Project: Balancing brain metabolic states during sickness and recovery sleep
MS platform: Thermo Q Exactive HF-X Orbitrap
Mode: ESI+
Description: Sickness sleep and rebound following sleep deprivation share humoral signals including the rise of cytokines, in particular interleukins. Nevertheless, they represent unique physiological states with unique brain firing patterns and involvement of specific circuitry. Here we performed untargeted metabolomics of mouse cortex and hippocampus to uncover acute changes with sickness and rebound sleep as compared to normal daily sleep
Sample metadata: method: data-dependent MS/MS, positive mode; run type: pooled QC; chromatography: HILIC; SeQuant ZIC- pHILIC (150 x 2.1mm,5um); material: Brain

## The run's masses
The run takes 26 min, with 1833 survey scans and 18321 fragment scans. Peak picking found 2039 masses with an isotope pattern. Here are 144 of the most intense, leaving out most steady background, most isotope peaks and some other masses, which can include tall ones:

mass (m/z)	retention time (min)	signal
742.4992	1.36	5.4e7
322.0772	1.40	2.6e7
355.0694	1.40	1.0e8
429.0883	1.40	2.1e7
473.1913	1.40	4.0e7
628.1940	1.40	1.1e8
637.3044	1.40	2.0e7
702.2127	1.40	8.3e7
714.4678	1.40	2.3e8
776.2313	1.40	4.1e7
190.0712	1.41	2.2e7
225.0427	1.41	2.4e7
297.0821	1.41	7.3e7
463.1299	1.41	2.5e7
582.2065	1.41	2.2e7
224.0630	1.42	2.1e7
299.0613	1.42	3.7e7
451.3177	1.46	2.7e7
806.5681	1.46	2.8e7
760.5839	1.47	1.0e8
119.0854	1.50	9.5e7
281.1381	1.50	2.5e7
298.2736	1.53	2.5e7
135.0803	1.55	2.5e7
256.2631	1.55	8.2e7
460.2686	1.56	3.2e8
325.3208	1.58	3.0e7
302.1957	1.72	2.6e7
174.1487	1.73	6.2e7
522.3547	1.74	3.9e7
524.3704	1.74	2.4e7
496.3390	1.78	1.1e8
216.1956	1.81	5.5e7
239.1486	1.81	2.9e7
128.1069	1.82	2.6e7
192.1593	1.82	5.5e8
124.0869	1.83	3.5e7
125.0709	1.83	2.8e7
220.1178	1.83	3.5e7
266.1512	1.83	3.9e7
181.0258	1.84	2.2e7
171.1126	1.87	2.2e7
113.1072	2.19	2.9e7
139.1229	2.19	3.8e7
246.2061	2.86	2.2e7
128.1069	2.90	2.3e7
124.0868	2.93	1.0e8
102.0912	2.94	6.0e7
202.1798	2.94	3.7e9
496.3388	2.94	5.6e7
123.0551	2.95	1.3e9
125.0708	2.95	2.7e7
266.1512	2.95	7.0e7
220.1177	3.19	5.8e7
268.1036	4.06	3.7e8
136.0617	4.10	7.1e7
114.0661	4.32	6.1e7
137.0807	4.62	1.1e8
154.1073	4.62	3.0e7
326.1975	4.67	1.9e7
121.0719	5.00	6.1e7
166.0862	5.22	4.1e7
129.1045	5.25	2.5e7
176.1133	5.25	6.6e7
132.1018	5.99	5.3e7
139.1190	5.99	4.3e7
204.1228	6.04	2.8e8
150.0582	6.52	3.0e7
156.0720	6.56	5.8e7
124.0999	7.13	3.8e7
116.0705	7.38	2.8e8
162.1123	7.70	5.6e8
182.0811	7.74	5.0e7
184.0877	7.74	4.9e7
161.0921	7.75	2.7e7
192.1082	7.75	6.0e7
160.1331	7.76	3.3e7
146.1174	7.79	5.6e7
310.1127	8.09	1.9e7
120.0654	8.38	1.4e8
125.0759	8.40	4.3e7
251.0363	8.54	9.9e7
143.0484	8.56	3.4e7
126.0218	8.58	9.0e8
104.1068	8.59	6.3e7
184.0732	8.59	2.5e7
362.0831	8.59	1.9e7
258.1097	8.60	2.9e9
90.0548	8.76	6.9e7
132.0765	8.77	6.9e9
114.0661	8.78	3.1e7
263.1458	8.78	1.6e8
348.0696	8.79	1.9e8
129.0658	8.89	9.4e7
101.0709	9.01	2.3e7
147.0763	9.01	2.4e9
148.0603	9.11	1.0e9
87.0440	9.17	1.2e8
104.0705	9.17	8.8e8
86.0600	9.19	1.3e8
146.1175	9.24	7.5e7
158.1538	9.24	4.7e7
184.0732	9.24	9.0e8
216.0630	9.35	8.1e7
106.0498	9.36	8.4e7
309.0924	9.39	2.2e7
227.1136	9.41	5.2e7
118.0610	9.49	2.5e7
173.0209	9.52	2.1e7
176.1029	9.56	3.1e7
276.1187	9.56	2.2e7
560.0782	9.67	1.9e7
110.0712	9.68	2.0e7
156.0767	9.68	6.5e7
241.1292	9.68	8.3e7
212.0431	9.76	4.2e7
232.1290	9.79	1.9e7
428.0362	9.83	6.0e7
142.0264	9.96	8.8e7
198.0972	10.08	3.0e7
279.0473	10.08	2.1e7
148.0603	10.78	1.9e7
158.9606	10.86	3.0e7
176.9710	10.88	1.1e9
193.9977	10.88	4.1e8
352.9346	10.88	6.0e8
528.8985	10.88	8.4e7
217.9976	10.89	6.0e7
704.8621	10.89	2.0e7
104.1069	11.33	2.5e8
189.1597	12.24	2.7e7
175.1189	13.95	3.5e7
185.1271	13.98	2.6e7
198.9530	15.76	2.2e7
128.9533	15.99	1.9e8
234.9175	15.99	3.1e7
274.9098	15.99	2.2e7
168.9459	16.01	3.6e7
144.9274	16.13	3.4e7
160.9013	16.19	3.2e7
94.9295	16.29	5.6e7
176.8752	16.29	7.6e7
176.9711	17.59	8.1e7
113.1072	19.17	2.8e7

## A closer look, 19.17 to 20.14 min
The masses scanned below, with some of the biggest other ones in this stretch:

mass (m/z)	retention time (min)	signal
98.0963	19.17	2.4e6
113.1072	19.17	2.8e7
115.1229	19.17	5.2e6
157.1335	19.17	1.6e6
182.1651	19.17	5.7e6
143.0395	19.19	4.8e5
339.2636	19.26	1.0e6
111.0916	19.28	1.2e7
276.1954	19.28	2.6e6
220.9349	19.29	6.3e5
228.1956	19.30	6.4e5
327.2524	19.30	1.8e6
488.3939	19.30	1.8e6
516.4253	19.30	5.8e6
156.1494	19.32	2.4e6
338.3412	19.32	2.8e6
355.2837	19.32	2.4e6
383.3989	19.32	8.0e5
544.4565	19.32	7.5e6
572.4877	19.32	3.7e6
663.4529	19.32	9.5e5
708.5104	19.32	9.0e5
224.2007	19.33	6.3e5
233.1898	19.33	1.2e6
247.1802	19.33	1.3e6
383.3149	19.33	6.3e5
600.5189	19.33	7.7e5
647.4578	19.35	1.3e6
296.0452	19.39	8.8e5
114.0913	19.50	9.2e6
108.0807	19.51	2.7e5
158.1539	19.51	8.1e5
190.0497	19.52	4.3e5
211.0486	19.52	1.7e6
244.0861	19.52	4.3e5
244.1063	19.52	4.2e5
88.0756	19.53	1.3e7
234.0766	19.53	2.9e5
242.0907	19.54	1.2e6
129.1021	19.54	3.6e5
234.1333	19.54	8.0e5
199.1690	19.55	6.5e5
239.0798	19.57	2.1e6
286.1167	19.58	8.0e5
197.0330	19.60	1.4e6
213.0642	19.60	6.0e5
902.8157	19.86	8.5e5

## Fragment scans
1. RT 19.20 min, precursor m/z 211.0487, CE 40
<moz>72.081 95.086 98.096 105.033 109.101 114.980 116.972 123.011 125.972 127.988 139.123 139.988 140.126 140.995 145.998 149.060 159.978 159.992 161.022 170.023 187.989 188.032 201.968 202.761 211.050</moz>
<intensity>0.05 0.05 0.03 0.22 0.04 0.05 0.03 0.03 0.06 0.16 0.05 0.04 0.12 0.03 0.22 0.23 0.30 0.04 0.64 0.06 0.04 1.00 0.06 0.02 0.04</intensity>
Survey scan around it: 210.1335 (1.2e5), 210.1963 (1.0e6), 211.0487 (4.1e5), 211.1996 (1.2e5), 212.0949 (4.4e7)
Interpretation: Low-mass fragments fit 72.081 C4H10N+.

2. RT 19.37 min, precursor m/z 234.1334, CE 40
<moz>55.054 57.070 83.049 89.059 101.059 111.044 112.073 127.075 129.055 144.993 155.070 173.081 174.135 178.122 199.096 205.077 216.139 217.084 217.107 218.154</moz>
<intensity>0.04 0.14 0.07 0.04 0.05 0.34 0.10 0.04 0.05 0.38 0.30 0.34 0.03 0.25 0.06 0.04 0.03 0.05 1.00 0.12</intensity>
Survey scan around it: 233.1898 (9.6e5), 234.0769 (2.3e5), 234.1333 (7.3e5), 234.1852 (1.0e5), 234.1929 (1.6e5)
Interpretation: Likely Lactone G (AA-DEG), O=C1CCCCC(=O)OCCOCCO1 or a close isomer (C10H16O5, [M+NH4]+). Confidence 0.79.
Peak assignments: 55.054 C4H7+; 57.070 C4H9+; 83.049 C5H7O+; 89.059 C4H9O2+; 101.059 C5H9O2+; 111.044 C6H7O2+; 129.055 C6H9O3+; 155.070 C8H11O3+; 173.081 C8H13O4+; 199.096 C10H15O4+; 217.107 C10H17O5+
Possible structures for C10H16O5 [M+NH4]+ (probability): 0.43 Lactone G (AA-DEG), O=C1CCCCC(=O)OCCOCCO1; 0.57 not listed

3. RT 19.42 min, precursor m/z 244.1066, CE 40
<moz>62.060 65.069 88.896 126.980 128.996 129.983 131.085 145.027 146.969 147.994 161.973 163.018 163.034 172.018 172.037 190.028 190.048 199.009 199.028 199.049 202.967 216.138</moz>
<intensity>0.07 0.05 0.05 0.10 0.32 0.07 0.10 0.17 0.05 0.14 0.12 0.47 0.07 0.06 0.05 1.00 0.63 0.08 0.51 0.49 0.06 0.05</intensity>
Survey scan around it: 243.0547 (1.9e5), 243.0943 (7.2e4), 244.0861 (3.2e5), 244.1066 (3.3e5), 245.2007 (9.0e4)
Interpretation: Neutral losses: C2H7N to 199.049. Low-mass fragments fit 131.085 C10H11+, 62.060 C2H8NO+. The spectrum may be mixed.

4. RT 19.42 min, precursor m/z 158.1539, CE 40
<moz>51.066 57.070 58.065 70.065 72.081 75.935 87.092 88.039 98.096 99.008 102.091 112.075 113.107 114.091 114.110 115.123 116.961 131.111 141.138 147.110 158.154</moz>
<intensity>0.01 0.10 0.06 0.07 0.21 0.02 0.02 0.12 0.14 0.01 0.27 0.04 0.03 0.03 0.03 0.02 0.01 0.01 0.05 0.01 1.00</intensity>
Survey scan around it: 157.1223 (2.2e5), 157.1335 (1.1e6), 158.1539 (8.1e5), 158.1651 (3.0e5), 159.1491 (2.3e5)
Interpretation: Likely formula C9H19NO ([M+H]+, ion C9H20NO+). Confidence 0.94.
Peak assignments: 57.070 C4H9+; 58.065 C3H8N+; 70.065 C4H8N+; 72.081 C4H10N+; 98.096 C6H12N+; 102.091 C5H12NO+; 114.091 C6H12NO+; 158.154 C9H20NO+ precursor
Possible structures for C9H19NO [M+H]+ (probability): 0.14 N,N-dibutylformamide, CCCCN(C=O)CCCC; 0.04 3-methyl-N-(2-methylpropyl)butanamide, CC(C)CNC(=O)CC(C)C; 0.82 not listed

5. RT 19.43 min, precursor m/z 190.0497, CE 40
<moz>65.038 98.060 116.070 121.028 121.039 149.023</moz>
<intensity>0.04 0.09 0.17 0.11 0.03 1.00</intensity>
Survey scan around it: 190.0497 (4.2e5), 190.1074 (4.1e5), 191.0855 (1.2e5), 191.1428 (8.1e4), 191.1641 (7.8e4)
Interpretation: Best ion formula, uncertain: C10H8NO3+. Confidence 0.86. The spectrum may be mixed.
Peak assignments: 121.028 C7H5O2+; 149.023 C8H5O3+

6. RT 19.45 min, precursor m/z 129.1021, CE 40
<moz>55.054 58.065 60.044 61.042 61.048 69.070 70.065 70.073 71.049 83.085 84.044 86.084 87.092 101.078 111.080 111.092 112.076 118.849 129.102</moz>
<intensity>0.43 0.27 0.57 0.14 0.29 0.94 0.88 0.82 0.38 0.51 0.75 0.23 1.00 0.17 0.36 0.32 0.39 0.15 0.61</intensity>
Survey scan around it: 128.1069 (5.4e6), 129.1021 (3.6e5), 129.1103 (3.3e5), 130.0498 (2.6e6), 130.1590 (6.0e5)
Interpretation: Ranked ion formulas (unconfirmed): C6H13N2O+ 0.94. If right, neutral C6H12N2O, [M+H]+. Assuming C6H13N2O+: fragment formulas: 112.076 C6H10NO+, 111.092 C6H11N2+, 87.092 C4H11N2+, 84.044 C4H6NO+, 71.049 C4H7O+, 70.065 C4H8N+, 69.070 C5H9+, 60.044 C2H6NO+, 58.065 C3H8N+, 55.054 C4H7+. Neutral losses: NH3 to 112.076, H2O to 111.092, C2H2O to 87.092, C2H7N to 84.044. The spectrum may be mixed.

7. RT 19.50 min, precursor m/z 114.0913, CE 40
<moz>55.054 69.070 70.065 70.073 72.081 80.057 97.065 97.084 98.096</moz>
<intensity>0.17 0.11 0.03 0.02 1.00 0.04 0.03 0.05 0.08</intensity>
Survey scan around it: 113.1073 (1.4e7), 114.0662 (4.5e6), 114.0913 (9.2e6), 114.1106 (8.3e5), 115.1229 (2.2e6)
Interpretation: Composition C6H12NO+; not identified further. Confidence 0.99.
Peak assignments: 55.054 C4H7+; 69.070 C5H9+; 72.081 C4H10N+

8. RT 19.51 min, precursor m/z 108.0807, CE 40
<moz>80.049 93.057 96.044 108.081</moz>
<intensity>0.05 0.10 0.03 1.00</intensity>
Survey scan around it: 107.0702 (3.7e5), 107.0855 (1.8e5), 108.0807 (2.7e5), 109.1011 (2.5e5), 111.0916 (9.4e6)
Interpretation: Likely formula C7H9N ([M+H]+, ion C7H10N+). Confidence 0.87.
Peak assignments: 80.049 C5H6N+; 93.057 C6H7N+•; 108.081 C7H10N+ precursor
Possible structures for C7H9N [M+H]+ (probability): 0.22 3-ethylpyridine, CCc1cccnc1; 0.10 2-ethylpyridine, CCc1ccccn1; 0.05 4-Methylaniline, Cc1ccc(N)cc1; 0.04 4-ethylpyridine, CCc1ccncc1; 0.03 o-Toluidine, Cc1ccccc1N; 0.56 not listed

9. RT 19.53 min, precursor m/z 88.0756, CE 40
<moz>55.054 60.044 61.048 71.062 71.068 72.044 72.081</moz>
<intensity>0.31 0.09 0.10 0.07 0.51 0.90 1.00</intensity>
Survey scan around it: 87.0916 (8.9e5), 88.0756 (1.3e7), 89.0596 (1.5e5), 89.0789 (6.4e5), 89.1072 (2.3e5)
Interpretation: Composition C4H10NO+; not identified further. May be an in-source fragment.

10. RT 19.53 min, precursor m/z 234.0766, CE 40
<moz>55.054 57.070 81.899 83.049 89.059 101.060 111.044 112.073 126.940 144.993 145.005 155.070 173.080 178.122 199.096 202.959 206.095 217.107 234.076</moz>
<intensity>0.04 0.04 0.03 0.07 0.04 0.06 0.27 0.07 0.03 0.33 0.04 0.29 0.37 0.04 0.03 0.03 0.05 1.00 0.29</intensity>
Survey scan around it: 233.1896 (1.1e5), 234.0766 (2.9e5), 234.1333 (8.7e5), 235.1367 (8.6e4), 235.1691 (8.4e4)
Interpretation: Best ion formula, uncertain: C7H17NNaO4S+. The spectrum may be mixed.

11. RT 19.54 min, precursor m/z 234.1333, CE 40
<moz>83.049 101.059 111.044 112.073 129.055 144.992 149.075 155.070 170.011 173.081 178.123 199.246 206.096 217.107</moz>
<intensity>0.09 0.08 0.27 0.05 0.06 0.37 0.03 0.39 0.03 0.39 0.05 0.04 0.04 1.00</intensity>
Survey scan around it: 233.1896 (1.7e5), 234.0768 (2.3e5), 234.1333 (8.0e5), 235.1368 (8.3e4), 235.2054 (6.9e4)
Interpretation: Composition C10H20NO5+; not identified further. Confidence 1.00.
Peak assignments: 83.049 C5H7O+; 101.059 C5H9O2+; 111.044 C6H7O2+; 129.055 C6H9O3+; 155.070 C8H11O3+; 173.081 C8H13O4+; 217.107 C10H17O5+

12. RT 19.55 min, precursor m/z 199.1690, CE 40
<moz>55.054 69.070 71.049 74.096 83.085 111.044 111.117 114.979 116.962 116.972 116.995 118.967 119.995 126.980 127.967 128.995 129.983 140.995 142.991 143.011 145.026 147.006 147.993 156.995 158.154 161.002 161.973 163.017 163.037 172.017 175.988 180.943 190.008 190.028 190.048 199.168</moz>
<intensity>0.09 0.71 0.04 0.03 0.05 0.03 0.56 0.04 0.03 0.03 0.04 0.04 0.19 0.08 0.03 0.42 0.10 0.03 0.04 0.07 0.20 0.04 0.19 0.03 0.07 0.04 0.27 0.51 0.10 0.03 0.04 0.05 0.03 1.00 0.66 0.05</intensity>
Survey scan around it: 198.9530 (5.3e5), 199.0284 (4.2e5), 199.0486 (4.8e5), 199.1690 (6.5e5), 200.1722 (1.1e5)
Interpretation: Composition C12H23O2+; not identified further. May be an in-source fragment. Some main peaks are unassigned, so the spectrum may be mixed. The spectrum may be mixed.

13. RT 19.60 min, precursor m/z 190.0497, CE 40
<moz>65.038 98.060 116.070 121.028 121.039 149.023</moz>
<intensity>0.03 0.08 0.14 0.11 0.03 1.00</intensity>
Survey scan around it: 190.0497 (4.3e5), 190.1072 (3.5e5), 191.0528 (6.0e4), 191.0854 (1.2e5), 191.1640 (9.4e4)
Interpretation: Best ion formula, uncertain: C10H8NO3+. Confidence 0.86.
Peak assignments: 121.028 C7H5O2+; 149.023 C8H5O3+

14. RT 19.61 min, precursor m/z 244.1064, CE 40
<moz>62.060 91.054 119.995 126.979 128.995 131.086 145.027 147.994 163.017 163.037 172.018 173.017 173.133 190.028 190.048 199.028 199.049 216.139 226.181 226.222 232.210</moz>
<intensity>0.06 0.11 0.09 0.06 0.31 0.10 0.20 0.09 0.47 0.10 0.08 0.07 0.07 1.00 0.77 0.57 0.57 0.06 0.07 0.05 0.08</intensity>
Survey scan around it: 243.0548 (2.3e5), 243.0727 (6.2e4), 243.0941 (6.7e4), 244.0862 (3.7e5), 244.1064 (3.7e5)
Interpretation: Neutral losses: C2H7N to 199.049. Low-mass fragments fit 173.133 C13H17+, 131.086 C10H11+, 91.054 C7H7+, 62.060 C2H8NO+. The spectrum may be mixed.

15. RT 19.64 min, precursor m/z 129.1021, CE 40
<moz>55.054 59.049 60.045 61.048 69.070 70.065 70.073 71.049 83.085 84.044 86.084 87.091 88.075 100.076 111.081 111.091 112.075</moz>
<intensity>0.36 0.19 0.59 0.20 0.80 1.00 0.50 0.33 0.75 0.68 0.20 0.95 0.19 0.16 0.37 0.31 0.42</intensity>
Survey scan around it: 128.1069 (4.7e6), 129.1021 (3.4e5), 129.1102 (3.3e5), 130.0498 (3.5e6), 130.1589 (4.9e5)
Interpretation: Ranked ion formulas (unconfirmed): C6H13N2O+ 0.96. If right, neutral C6H12N2O, [M+H]+. Assuming C6H13N2O+: fragment formulas: 112.075 C6H10NO+, 111.091 C6H11N2+, 100.076 C5H10NO+, 88.075 C4H10NO+, 87.091 C4H11N2+, 84.044 C4H6NO+, 71.049 C4H7O+, 70.065 C4H8N+, 69.070 C5H9+, 60.045 C2H6NO+, 59.049 C3H7O+, 55.054 C4H7+. Neutral losses: NH3 to 112.075, H2O to 111.091, C2H2O to 87.091, C2H7N to 84.044. The spectrum may be mixed.

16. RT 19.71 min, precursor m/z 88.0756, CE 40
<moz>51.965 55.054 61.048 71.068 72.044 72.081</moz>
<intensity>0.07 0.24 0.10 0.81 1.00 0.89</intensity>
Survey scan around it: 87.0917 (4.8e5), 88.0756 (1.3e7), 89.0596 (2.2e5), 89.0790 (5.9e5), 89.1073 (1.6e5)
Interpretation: Composition C4H10NO+; not identified further. May be an in-source fragment.

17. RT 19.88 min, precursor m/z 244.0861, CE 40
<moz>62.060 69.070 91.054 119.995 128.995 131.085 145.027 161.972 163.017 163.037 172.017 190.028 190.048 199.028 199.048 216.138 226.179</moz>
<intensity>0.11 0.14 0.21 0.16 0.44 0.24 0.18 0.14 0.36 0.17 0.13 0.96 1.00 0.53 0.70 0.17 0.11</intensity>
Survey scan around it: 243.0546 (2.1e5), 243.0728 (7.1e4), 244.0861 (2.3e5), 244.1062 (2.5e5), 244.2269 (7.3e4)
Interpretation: Neutral losses: C2H7N to 199.028. Low-mass fragments fit 91.054 C7H7+, 69.070 C5H9+, 62.060 C2H8NO+. The spectrum may be mixed.

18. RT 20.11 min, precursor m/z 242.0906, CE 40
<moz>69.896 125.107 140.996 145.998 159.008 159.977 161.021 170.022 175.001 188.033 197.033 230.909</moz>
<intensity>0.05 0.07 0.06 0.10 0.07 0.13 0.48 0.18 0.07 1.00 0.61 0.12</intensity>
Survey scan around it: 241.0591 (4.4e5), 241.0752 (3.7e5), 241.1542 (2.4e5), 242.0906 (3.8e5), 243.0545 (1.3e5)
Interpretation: Neutral losses: C2H7N to 197.033.

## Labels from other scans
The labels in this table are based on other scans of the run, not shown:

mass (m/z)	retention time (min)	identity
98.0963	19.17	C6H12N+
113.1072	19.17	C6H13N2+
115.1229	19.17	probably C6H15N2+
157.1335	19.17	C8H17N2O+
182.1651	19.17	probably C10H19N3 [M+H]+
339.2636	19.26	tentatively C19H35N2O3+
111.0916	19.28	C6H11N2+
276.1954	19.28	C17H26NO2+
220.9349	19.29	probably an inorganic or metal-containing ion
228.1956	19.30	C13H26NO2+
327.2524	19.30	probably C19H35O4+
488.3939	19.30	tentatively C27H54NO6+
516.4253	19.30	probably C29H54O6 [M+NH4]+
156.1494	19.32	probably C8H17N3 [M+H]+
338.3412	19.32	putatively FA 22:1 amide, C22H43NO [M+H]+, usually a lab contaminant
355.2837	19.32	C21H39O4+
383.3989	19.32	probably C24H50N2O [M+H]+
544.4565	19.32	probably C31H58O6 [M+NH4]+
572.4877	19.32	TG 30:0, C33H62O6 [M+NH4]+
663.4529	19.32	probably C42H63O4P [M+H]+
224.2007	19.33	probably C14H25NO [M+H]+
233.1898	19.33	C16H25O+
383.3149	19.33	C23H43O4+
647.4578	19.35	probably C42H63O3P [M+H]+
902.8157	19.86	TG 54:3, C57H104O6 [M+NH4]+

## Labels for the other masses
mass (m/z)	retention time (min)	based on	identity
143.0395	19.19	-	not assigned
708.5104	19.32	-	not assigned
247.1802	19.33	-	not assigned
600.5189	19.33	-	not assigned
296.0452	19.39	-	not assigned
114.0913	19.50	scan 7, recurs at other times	C6H12NO+ (perhaps background, or a peak's tail)
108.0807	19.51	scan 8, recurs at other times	probably C7H9N [M+H]+ (perhaps background, or a peak's tail)
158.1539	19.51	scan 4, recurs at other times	probably C9H19NO [M+H]+ (perhaps background, or a peak's tail)
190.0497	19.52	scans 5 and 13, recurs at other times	tentatively C10H8NO3+ (the spectrum may be mixed) (perhaps background, or a peak's tail)
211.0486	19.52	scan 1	not assigned
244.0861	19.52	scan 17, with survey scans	probably an isotope peak of 242.0907
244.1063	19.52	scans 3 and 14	not assigned
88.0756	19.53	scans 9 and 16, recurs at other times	probably C4H10NO+ (perhaps background, or a peak's tail)
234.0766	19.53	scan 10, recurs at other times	tentatively C7H17NNaO4S+ (the spectrum may be mixed) (perhaps background, or a peak's tail)
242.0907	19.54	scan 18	not assigned
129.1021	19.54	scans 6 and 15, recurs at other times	not assigned (perhaps background, or a peak's tail)
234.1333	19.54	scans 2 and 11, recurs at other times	likely Lactone G (AA-DEG) or an isomer, C10H16O5 [M+NH4]+, usually a lab contaminant (perhaps background, or a peak's tail)
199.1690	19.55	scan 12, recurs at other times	probably C12H23O2+ (the spectrum may be mixed) (perhaps background, or a peak's tail)
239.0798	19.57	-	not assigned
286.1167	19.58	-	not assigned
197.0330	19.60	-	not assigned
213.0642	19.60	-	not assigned